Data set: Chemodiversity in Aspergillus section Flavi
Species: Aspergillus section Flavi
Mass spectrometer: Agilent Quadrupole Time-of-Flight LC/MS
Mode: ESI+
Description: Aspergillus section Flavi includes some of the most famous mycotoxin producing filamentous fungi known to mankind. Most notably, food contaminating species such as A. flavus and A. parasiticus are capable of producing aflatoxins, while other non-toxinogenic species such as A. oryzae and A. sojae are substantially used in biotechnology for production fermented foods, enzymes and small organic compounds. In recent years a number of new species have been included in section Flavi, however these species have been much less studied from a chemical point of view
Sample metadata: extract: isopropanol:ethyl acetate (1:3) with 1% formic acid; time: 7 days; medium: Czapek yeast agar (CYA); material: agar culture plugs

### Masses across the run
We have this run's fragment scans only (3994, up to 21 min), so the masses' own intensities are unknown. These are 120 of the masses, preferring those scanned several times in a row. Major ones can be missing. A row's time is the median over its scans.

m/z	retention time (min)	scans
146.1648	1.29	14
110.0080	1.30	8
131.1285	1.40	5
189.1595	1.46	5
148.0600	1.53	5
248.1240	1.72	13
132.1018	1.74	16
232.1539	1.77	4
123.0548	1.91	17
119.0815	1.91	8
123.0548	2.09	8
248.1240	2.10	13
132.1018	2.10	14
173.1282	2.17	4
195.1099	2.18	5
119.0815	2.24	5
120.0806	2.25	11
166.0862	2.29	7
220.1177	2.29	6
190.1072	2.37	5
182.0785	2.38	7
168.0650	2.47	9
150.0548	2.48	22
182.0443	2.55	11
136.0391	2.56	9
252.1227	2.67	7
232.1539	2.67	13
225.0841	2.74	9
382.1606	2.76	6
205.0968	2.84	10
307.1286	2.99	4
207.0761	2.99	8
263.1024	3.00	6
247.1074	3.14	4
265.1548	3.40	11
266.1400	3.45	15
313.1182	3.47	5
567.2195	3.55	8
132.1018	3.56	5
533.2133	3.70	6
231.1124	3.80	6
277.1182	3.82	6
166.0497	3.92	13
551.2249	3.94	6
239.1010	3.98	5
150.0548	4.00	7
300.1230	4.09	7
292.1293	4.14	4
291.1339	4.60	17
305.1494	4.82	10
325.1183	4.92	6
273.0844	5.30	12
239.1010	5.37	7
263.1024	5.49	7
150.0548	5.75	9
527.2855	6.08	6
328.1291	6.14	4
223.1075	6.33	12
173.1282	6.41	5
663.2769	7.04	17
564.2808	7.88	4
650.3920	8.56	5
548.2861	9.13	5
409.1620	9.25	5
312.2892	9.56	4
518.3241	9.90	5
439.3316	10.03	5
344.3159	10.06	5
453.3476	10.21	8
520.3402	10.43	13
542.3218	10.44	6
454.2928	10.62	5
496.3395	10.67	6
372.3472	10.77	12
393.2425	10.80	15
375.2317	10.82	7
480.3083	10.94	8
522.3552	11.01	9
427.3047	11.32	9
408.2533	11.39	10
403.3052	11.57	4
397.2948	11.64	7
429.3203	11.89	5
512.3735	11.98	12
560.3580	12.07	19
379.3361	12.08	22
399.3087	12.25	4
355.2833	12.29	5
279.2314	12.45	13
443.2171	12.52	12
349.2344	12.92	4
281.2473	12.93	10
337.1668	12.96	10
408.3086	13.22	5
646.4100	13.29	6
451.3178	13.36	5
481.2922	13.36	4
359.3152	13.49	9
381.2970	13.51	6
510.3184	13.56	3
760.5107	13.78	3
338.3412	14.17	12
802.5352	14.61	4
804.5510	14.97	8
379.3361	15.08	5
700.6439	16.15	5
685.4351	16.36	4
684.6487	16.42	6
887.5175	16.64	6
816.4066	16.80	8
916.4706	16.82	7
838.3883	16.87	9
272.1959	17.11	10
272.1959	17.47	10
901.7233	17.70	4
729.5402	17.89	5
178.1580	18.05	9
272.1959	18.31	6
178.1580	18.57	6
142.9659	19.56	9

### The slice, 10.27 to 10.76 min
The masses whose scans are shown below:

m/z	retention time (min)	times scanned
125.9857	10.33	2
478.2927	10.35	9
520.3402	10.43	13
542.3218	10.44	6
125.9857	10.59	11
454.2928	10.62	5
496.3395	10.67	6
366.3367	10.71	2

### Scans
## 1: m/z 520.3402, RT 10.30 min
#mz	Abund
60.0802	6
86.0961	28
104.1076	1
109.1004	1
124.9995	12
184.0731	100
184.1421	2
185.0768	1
Likely formula C26H51NO7P ([M]+, ion C26H51NO7P+). Likely class: Glycerophospholipids.
Peak assignments: 60.0802 C3H10N+; 86.0961 C5H12N+; 124.9995 C2H6O4P+; 184.0731 C5H15NO4P+

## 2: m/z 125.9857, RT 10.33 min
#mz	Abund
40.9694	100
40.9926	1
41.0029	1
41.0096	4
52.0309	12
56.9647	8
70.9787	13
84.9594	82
Reads as inorganic or metal-containing ion.

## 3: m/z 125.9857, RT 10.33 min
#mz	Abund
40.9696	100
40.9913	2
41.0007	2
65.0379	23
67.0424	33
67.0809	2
Reads as inorganic or metal-containing ion. A better scan would help confirm this.

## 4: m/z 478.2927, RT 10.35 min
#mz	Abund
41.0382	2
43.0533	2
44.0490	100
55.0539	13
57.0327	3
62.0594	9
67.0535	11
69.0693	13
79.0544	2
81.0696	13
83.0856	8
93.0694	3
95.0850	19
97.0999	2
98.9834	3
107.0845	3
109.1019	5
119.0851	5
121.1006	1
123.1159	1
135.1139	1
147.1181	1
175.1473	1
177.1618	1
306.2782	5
Likely formula C23H44NO7P ([M+H]+, ion C23H45NO7P+). Likely class: Glycerophospholipids.
Peak assignments: 44.0490 C2H6N+; 55.0539 C4H7+; 62.0594 C2H8NO+; 67.0535 C5H7+; 69.0693 C5H9+; 81.0696 C6H9+; 83.0856 C6H11+; 95.0850 C7H11+; 109.1019 C8H13+; 119.0851 C9H11+; 306.2782 C20H36NO+

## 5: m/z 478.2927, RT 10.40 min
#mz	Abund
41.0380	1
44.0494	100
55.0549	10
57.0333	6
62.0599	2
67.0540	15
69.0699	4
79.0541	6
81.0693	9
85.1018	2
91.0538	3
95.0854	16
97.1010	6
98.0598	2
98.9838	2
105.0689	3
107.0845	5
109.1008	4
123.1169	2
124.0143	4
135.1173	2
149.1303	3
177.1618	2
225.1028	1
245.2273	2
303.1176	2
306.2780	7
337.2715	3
Likely formula C23H44NO7P ([M+H]+, ion C23H45NO7P+). Likely class: Glycerophospholipids.
Peak assignments: 44.0494 C2H6N+; 55.0549 C4H7+; 57.0333 C3H5O+; 67.0540 C5H7+; 69.0699 C5H9+; 79.0541 C6H7+; 81.0693 C6H9+; 95.0854 C7H11+; 97.1010 C7H13+; 107.0845 C8H11+; 306.2780 C20H36NO+

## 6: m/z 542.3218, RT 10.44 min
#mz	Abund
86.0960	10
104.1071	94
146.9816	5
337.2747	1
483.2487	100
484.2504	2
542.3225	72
Likely formula C26H50NO7P ([M+Na]+, ion C26H50NNaO7P+). Likely class: Glycerophospholipids.
Peak assignments: 86.0960 C5H12N+; 104.1071 C5H14NO+; 146.9816 C2H5NaO4P+; 483.2487 C23H41NaO7P+; 542.3225 C26H50NNaO7P+ precursor

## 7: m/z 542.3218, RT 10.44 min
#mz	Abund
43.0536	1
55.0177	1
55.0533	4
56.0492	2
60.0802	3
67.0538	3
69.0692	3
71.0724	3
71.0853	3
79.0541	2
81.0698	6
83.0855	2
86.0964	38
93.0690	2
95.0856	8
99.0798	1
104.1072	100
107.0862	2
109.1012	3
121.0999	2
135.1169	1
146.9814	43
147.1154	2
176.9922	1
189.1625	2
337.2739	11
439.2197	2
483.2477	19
Likely formula C26H50NO7P ([M+Na]+, ion C26H50NNaO7P+). Likely class: Glycerophospholipids.
Peak assignments: 81.0698 C6H9+; 86.0964 C5H12N+; 95.0856 C7H11+; 104.1072 C5H14NO+; 146.9814 C2H5NaO4P+; 337.2739 C21H37O3+; 483.2477 C23H41NaO7P+

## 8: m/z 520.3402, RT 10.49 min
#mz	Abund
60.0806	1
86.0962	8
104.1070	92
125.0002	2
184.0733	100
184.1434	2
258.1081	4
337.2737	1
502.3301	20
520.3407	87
Elutes with scan 6, and together they fit one molecule, C26H50NO7P, as [M+Na]+ there and [M+H]+ here. LPC 18:2, C26H50NO7P, [M+H]+; lysophosphatidylcholine by its class-specific fragments.
Peak assignments: 86.0962 C5H12N+; 104.1070 C5H14NO+; 184.0733 C5H15NO4P+; 502.3301 C26H49NO6P+; 520.3407 C26H51NO7P+ precursor

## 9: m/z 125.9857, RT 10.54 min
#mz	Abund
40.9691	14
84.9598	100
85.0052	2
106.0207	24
Reads as inorganic or metal-containing ion.

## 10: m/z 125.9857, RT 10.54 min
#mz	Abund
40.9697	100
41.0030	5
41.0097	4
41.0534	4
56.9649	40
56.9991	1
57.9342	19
Reads as inorganic or metal-containing ion.

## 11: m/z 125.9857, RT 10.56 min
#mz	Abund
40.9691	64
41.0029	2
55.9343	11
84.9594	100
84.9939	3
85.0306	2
Reads as inorganic or metal-containing ion.

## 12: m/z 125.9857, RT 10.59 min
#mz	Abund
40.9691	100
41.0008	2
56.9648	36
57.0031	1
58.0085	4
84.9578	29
Reads as inorganic or metal-containing ion.

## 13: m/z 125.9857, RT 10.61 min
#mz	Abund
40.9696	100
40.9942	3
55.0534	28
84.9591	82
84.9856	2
Reads as inorganic or metal-containing ion.

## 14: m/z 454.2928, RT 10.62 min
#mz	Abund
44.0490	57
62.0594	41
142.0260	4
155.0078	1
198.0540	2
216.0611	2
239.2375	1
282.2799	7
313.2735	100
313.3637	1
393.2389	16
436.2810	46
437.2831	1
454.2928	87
[M+H]+ of LPE 16:0, C21H44NO7P (rule-based lipid annotation).
Peak assignments: 44.0490 C2H6N+; 62.0594 C2H8NO+; 282.2799 C18H36NO+; 313.2735 C19H37O3+; 393.2389 C19H38O6P+; 436.2810 C21H43NO6P+; 454.2928 C21H45NO7P+ precursor

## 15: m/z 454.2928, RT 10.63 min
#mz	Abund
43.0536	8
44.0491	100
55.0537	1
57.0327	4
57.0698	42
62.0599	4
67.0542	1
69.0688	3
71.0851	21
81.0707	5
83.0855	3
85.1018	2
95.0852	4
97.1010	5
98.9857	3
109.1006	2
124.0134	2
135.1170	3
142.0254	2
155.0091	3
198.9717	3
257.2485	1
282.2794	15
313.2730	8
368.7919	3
Tentatively the lipid LPE 16:0 (C21H44NO7P, [M+H]+).
Peak assignments: 43.0536 C3H7+; 44.0491 C2H6N+; 57.0327 C3H5O+; 57.0698 C4H9+; 71.0851 C5H11+; 97.1010 C7H13+; 282.2794 C18H36NO+; 313.2730 C19H37O3+

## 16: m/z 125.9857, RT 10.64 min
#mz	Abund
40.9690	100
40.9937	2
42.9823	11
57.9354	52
Reads as inorganic or metal-containing ion.

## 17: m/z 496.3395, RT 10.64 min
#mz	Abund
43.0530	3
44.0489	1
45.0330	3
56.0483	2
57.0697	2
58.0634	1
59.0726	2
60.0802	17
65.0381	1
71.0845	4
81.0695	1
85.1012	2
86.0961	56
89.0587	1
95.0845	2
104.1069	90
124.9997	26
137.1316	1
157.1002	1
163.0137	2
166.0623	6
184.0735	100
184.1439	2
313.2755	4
LPC 16:0, C24H50NO7P, [M+H]+; lysophosphatidylcholine by its class-specific fragments.
Peak assignments: 60.0802 C3H10N+; 86.0961 C5H12N+; 104.1069 C5H14NO+; 124.9997 C2H6O4P+; 166.0623 C5H13NO3P+; 184.0735 C5H15NO4P+

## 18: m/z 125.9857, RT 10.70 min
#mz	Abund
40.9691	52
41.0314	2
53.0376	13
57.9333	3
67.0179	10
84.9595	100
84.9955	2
Reads as inorganic or metal-containing ion. A better scan would help confirm this.

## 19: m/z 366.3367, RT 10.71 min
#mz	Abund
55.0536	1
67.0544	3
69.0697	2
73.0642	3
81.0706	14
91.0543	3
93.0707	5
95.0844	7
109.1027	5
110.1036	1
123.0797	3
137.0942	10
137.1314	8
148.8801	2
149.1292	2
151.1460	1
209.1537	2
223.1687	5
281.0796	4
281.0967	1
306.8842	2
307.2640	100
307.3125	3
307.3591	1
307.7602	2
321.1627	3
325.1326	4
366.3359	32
Likely formula C23H44NO2 ([M]+, ion C23H44NO2+).
Peak assignments: 81.0706 C6H9+; 95.0844 C7H11+; 137.1314 C10H17+; 223.1687 C14H23O2+; 307.2640 C20H35O2+; 366.3359 C23H44NO2+ precursor

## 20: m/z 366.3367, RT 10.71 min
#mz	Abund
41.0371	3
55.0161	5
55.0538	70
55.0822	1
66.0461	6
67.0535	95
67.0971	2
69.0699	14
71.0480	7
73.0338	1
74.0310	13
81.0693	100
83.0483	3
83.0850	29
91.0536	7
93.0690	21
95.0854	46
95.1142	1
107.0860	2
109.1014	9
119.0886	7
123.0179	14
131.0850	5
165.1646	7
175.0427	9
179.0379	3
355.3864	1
Likely formula C23H44NO2 ([M]+, ion C23H44NO2+).
Peak assignments: 55.0538 C4H7+; 67.0535 C5H7+; 69.0699 C5H9+; 71.0480 C4H7O+; 81.0693 C6H9+; 83.0850 C6H11+; 91.0536 C7H7+; 93.0690 C7H9+; 95.0854 C7H11+; 109.1014 C8H13+; 131.0850 C10H11+

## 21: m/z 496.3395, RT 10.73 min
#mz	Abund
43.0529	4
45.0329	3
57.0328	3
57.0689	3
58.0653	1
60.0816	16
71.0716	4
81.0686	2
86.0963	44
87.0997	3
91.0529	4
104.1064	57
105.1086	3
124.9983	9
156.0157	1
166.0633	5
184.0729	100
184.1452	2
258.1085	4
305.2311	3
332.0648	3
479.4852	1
[M+H]+ of LPC 16:0, C24H50NO7P (rule-based lipid annotation).
Peak assignments: 60.0816 C3H10N+; 86.0963 C5H12N+; 104.1064 C5H14NO+; 166.0633 C5H13NO3P+; 184.0729 C5H15NO4P+

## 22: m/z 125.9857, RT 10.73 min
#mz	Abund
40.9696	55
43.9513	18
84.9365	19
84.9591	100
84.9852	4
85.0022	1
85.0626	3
Reads as inorganic or metal-containing ion.

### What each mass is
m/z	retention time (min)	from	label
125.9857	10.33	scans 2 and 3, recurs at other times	probably an inorganic or metal-containing ion (perhaps background, or a peak's tail)
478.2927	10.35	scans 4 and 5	probably C23H44NO7P [M+H]+
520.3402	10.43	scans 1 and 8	LPC 18:2, C26H50NO7P [M+H]+
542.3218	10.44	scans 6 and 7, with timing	probably [M+Na]+ of the molecule that gives 520.3402 (LPC 18:2)
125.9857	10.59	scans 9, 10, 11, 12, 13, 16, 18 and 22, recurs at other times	probably an inorganic or metal-containing ion (perhaps background, or a peak's tail)
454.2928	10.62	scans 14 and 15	LPE 16:0, C21H44NO7P [M+H]+
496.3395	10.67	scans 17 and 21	LPC 16:0, C24H50NO7P [M+H]+
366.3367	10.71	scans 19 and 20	probably C23H44NO2 [M]+

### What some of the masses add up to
- At 10.43 min, 2 masses probably come from one molecule, LPC 18:2 (C26H50NO7P): 520.3402 [M+H]+ and 542.3218 [M+Na]+.